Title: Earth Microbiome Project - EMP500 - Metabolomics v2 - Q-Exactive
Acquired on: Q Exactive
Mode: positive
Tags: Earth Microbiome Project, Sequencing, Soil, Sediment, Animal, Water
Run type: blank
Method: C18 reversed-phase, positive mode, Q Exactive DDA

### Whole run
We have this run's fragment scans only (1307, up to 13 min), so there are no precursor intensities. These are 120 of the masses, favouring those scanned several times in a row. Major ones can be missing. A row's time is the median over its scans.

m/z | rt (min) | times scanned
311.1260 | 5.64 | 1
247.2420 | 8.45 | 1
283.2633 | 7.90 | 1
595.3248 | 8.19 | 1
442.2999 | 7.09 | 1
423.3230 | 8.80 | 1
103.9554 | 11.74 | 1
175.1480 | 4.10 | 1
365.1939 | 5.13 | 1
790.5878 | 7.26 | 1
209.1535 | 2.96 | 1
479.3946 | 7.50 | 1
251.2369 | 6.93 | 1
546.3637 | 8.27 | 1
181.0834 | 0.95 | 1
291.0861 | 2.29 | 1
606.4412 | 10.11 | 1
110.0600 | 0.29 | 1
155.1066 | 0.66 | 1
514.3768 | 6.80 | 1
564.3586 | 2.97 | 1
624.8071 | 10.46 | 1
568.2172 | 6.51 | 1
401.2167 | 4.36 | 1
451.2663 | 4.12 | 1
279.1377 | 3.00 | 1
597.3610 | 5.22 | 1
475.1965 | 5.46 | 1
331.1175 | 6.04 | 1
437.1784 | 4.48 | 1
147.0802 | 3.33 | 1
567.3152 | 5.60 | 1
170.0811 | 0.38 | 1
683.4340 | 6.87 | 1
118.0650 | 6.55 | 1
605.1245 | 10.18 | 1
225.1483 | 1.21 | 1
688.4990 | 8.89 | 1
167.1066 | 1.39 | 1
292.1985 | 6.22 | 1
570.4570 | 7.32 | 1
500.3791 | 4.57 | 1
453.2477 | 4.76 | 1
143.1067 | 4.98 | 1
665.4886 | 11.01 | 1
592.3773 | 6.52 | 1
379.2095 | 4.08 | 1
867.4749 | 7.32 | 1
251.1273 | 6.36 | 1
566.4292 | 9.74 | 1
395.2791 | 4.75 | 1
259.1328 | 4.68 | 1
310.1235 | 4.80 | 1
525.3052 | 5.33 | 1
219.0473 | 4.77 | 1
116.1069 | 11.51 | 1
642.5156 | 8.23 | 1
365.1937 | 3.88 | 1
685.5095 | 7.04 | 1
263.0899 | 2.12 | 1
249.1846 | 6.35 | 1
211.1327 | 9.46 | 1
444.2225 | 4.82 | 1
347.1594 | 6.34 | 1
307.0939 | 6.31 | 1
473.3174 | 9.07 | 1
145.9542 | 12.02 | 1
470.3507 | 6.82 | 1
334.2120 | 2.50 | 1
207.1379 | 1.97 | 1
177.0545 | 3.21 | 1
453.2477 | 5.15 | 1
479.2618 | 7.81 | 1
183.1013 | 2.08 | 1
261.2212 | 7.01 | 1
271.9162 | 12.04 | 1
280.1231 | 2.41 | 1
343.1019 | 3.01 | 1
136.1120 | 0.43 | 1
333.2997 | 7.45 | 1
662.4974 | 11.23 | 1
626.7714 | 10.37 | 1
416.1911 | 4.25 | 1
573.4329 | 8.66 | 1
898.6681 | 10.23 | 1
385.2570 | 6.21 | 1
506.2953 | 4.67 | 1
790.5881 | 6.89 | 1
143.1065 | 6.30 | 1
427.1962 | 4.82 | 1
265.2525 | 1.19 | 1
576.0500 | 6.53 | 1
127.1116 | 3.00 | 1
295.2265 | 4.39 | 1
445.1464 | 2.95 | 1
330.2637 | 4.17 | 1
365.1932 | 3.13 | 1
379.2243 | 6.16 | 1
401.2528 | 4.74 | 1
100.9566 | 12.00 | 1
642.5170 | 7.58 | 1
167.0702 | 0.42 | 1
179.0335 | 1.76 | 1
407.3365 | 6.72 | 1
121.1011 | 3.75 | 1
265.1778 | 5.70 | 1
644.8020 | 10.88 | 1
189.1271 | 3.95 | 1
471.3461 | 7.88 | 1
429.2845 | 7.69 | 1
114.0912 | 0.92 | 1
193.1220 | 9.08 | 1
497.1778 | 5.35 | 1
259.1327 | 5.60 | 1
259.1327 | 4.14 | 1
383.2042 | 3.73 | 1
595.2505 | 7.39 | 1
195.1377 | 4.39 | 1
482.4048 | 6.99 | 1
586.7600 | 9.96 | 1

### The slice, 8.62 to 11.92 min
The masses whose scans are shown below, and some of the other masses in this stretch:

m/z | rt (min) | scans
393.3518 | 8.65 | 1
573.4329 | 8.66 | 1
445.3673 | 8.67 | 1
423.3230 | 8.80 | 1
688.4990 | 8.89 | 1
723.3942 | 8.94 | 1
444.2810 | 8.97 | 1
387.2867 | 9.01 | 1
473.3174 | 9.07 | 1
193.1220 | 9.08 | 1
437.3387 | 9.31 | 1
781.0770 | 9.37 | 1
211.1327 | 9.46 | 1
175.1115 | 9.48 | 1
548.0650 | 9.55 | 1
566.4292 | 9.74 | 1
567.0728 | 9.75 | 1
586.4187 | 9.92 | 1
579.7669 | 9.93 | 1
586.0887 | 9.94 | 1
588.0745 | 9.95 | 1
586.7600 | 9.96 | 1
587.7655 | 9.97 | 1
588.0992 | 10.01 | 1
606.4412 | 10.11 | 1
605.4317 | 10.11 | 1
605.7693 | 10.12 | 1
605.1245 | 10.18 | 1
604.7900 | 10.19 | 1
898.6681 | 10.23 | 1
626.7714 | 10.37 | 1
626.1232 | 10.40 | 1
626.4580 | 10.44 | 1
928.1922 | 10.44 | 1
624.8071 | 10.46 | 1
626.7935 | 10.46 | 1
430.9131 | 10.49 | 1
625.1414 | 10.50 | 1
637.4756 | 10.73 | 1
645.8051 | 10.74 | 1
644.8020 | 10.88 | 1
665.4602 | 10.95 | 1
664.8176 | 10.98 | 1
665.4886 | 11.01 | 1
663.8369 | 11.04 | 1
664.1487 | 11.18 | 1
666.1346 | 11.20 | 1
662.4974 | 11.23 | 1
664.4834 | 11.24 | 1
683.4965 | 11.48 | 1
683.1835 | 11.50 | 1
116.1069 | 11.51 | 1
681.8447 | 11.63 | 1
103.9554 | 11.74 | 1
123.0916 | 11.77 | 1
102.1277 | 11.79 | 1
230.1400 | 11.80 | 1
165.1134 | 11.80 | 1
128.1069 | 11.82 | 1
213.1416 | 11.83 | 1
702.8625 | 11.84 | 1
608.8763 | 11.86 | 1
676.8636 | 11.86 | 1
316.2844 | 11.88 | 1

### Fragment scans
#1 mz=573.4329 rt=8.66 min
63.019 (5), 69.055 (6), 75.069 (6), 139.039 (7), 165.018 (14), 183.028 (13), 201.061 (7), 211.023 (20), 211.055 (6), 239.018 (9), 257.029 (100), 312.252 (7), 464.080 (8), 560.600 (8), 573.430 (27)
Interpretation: The ion is C30H62NaO8+. Another ion of the same compound would help confirm this.

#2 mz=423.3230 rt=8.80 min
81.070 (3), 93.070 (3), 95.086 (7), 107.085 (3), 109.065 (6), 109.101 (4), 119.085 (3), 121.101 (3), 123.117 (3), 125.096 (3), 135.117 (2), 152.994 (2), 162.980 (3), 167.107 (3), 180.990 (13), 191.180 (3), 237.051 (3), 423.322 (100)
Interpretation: Ion formula probably C27H44NaO2+.
Possible structures for C27H44O2 [M+Na]+ (probability):
alfacalcidol, C=C1C(=CC=C2CCCC3(C)C2CCC3C(C)CCCC(C)C)CC(O)CC1O 16%
Calcidiol, C=C1CCC(O)CC1=CC=C1CCCC2(C)C1CCC2C(C)CCCC(C)(C)O 16%
7-Oxocholesterol, CC(C)CCCC(C)C1CCC2C3C(=O)C=C4CC(O)CCC4(C)C3CCC12C 4%
C=C1CCC(O)CC1=CC=C1CCCC2(C)C1CCC2C(C)CCC(O)C(C)C 4%
22-Hydroxyvitamin D3, C=C1CCC(O)CC1=CC=C1CCCC2(C)C1CCC2C(C)C(O)CCC(C)C 3%
other 57%
Peaks:
423.322: precursor
191.180: C14H23+
167.107: C10H15O2+
135.117: C10H15+
125.096: C8H13O+
123.117: C9H15+
121.101: C9H13+
119.085: C9H11+
109.101: C8H13+
109.065: C7H9O+
107.085: C8H11+
95.086: C7H11+
93.070: C7H9+
81.070: C6H9+

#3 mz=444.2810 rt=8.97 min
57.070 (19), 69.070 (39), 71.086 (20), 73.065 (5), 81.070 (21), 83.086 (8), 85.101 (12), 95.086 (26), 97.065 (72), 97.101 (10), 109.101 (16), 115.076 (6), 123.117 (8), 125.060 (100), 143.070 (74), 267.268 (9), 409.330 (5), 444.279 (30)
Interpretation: Ion formula probably C20H38N5O6+. The call may need more than this one scan.
Peaks:
444.279: precursor
143.070: C7H11O3+
125.060: C7H9O2+
123.117: C9H15+
115.076: C6H11O2+
109.101: C8H13+
97.101: C7H13+
97.065: C6H9O+
95.086: C7H11+
85.101: C6H13+
83.086: C6H11+
81.070: C6H9+
73.065: C4H9O+
71.086: C5H11+
69.070: C5H9+
57.070: C4H9+

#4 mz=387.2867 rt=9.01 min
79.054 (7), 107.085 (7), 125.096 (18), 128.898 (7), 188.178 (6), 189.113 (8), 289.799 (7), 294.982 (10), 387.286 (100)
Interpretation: Ion formula probably C23H40NaO3+. Another ion of the same compound would help confirm this.

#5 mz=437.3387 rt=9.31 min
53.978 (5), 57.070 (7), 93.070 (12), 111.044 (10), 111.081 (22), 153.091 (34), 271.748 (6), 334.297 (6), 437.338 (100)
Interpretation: Ion formula probably C28H46NaO2+. Another ion of the same compound would help confirm this.
Peaks:
437.338: precursor
153.091: C9H13O2+
111.081: C7H11O+
111.044: C6H7O2+
93.070: C7H9+
57.070: C4H9+

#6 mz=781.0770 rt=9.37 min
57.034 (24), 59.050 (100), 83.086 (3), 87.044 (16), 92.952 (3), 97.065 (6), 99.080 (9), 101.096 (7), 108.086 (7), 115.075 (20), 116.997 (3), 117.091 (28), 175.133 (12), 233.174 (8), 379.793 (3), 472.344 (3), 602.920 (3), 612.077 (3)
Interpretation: Small ions: 117.091 C6H13O2+, 115.075 C6H11O2+, 101.096 C6H13O+, 99.080 C6H11O+, 97.065 C6H9O+, 87.044 C4H7O2+, 59.050 C3H7O+.

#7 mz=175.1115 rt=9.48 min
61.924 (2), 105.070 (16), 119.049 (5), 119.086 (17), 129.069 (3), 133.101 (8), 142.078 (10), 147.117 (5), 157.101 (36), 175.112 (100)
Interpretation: The ion is C12H15O+.
Peaks:
175.112: precursor
157.101: C12H13+
147.117: C11H15+
142.078: C11H10+•
133.101: C10H13+
129.069: C10H9+
119.086: C9H11+
119.049: C8H7O+
105.070: C8H9+

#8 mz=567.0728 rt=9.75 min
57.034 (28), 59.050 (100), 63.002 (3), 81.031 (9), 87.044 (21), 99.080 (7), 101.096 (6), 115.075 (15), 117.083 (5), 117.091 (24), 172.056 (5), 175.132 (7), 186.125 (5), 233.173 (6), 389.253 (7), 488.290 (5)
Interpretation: Small ions: 117.091 C6H13O2+, 115.075 C6H11O2+, 101.096 C6H13O+, 99.080 C6H11O+, 87.044 C4H7O2+, 59.050 C3H7O+, 57.034 C3H5O+. Ranked ion formulas (unconfirmed): C14H25N4O16P2+ 0.08.

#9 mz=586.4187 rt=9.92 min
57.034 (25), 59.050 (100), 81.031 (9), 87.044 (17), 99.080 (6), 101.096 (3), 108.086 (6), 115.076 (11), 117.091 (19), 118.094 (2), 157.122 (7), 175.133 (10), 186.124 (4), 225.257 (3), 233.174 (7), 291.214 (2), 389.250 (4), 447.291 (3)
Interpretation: Small ions: 157.122 C9H17O2+, 117.091 C6H13O2+, 115.076 C6H11O2+, 99.080 C6H11O+, 87.044 C4H7O2+, 59.050 C3H7O+, 57.034 C3H5O+. Ranked ion formulas (unconfirmed): C32H57N3NaO5+ 0.11.

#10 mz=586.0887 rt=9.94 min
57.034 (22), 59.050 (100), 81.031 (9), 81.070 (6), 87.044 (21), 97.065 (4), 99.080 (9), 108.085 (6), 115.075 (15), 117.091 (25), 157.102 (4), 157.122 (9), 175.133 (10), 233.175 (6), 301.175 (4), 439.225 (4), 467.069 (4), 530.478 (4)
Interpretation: Small ions: 157.122 C9H17O2+, 117.091 C6H13O2+, 115.075 C6H11O2+, 99.080 C6H11O+, 87.044 C4H7O2+, 81.070 C6H9+, 59.050 C3H7O+.

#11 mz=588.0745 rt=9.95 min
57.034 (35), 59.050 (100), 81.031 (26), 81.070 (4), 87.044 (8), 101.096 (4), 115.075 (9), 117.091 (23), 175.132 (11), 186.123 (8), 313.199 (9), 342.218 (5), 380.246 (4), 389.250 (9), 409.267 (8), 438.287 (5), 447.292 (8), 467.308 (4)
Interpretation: Small ions: 117.091 C6H13O2+, 115.075 C6H11O2+, 87.044 C4H7O2+, 59.050 C3H7O+.

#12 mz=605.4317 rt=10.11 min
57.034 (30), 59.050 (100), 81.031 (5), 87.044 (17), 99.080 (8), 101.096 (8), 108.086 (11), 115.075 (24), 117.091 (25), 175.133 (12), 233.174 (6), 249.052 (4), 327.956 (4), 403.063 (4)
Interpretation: Small ions: 117.091 C6H13O2+, 115.075 C6H11O2+, 101.096 C6H13O+, 99.080 C6H11O+, 87.044 C4H7O2+, 59.050 C3H7O+, 57.034 C3H5O+. Ranked ion formulas (unconfirmed): C38H57N2O4+ 0.14.

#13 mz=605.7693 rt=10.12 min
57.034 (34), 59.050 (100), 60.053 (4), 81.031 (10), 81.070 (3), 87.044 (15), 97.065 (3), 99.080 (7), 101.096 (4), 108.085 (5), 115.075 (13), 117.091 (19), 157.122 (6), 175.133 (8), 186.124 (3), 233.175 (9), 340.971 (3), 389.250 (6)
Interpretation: Small ions: 157.122 C9H17O2+, 117.091 C6H13O2+, 115.075 C6H11O2+, 99.080 C6H11O+, 87.044 C4H7O2+, 59.050 C3H7O+, 57.034 C3H5O+.

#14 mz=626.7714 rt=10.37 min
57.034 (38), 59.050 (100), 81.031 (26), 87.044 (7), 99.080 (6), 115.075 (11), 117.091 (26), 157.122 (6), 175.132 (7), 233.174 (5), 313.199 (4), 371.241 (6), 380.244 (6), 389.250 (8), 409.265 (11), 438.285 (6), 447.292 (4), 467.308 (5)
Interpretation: Small ions: 157.122 C9H17O2+, 117.091 C6H13O2+, 115.075 C6H11O2+, 99.080 C6H11O+, 87.044 C4H7O2+, 59.050 C3H7O+, 57.034 C3H5O+.

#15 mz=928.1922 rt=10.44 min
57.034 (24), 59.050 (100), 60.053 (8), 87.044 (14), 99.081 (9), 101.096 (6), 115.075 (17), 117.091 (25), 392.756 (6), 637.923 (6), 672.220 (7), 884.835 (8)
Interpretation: Small ions: 117.091 C6H13O2+, 115.075 C6H11O2+, 101.096 C6H13O+, 99.081 C6H11O+, 87.044 C4H7O2+, 59.050 C3H7O+, 57.034 C3H5O+.

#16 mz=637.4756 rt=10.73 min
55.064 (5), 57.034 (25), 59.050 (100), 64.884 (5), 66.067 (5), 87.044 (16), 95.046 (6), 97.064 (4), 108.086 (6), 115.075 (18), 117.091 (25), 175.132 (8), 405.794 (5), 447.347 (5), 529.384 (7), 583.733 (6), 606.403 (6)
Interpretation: Small ions: 117.091 C6H13O2+, 115.075 C6H11O2+, 87.044 C4H7O2+, 59.050 C3H7O+, 57.034 C3H5O+. Ranked ion formulas (unconfirmed): C34H66N2NaO7+ 0.09.

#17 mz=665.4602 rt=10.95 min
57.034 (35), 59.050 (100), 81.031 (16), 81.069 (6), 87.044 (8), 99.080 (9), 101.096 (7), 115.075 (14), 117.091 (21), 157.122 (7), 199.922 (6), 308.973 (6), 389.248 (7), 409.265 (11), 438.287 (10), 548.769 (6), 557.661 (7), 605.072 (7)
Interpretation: Small ions: 157.122 C9H17O2+, 117.091 C6H13O2+, 115.075 C6H11O2+, 101.096 C6H13O+, 99.080 C6H11O+, 87.044 C4H7O2+, 81.069 C6H9+, 59.050 C3H7O+, 57.034 C3H5O+.

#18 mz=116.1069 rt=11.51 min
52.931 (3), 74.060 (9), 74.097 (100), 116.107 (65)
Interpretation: The ion is C6H14NO+. Likely class: Carboxylic acids and derivatives.
Peaks:
116.107: precursor
74.097: C4H12N+
74.060: C3H8NO+

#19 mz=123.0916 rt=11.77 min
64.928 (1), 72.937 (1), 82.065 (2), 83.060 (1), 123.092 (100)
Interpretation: The ion is C7H11N2+.
Peaks:
123.092: precursor
83.060: C4H7N2+
82.065: C5H8N+

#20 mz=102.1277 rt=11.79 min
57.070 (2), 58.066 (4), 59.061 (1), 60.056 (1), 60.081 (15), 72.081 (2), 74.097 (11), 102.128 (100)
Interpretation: The ion is C6H16N+. Likely class: Organonitrogen compounds.
Peaks:
102.128: precursor
74.097: C4H12N+
72.081: C4H10N+
60.081: C3H10N+
58.066: C3H8N+
57.070: C4H9+

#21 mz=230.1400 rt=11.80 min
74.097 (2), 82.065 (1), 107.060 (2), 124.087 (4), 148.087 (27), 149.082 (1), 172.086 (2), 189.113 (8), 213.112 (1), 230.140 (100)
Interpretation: The ion is C12H16N5+. Likely class: Diazines.
Peaks:
230.140: precursor
189.113: C10H13N4+
172.086: C10H10N3+
148.087: C8H10N3+
124.087: C6H10N3+
107.060: C6H7N2+
74.097: C4H12N+

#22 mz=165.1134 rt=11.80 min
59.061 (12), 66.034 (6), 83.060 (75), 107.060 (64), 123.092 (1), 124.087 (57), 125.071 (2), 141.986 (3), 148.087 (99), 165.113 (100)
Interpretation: The ion is C8H13N4+.
Peaks:
165.113: precursor
148.087: C8H10N3+
124.087: C6H10N3+
107.060: C6H7N2+
83.060: C4H7N2+
66.034: C4H4N+
59.061: C2H7N2+

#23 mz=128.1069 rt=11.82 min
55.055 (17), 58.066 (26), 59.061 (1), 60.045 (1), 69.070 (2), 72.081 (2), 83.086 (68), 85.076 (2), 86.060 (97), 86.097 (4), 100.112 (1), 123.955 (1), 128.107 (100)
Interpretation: Likely formula C7H13NO ([M+H]+, ion C7H14NO+).
Peaks:
128.107: precursor
86.060: C4H8NO+
83.086: C6H11+
58.066: C3H8N+
55.055: C4H7+

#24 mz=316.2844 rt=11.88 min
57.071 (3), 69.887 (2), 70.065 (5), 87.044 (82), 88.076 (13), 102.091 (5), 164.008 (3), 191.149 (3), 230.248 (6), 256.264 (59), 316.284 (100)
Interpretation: Likely formula C18H37NO3 ([M+H]+, ion C18H38NO3+).
Possible structures for C18H37NO3 [M+H]+ (probability):
2-[dodecyl(2-hydroxyethyl)amino]ethyl acetate, CCCCCCCCCCCCN(CCO)CCOC(C)=O 57%
other 43%
Peaks:
316.284: precursor
256.264: C16H34NO+
230.248: C14H32NO+
102.091: C5H12NO+
88.076: C4H10NO+
87.044: C4H7O2+
70.065: C4H8N+

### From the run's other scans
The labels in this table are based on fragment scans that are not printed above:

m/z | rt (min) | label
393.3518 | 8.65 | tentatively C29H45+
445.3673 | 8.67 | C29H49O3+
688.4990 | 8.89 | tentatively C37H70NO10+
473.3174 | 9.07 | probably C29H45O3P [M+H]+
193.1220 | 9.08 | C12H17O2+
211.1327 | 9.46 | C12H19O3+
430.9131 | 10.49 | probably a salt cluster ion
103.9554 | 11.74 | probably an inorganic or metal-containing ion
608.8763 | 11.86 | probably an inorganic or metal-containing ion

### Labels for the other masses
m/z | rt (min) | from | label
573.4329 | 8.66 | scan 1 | probably C30H62NaO8+
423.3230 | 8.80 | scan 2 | tentatively C27H44NaO2+
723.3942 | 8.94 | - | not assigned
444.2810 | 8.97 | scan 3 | tentatively C20H38N5O6+
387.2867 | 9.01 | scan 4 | tentatively C23H40NaO3+
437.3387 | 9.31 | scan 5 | tentatively C28H46NaO2+
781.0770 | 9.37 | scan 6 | not assigned
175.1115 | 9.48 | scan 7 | C12H15O+
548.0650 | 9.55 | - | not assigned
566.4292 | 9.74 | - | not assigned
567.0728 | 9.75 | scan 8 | not assigned
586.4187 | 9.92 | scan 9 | not assigned
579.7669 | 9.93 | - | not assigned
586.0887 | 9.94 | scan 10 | not assigned
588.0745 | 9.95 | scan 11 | not assigned
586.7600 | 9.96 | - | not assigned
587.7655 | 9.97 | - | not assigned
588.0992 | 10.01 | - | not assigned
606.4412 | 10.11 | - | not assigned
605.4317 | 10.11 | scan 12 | not assigned
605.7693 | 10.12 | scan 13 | not assigned
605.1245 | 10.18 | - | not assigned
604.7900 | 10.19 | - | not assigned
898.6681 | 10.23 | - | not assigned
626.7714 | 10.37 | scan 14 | not assigned
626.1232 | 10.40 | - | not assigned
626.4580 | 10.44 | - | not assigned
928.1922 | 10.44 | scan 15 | not assigned
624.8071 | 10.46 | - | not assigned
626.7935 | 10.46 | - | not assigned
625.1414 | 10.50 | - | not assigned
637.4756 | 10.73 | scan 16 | not assigned
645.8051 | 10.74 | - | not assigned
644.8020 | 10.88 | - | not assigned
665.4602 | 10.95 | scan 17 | not assigned
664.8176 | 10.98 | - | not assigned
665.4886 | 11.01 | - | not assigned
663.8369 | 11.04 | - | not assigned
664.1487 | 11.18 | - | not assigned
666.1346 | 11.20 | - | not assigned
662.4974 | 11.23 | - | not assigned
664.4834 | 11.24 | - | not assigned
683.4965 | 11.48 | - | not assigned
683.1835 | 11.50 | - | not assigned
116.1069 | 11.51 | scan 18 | C6H14NO+
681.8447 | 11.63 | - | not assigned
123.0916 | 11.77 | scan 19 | C7H11N2+
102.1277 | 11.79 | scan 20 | C6H16N+
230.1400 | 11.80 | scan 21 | C12H16N5+
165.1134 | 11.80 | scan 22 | C8H13N4+
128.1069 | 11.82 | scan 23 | probably C7H13NO [M+H]+
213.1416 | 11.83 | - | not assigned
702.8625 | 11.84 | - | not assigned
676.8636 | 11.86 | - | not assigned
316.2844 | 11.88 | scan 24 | probably C18H37NO3 [M+H]+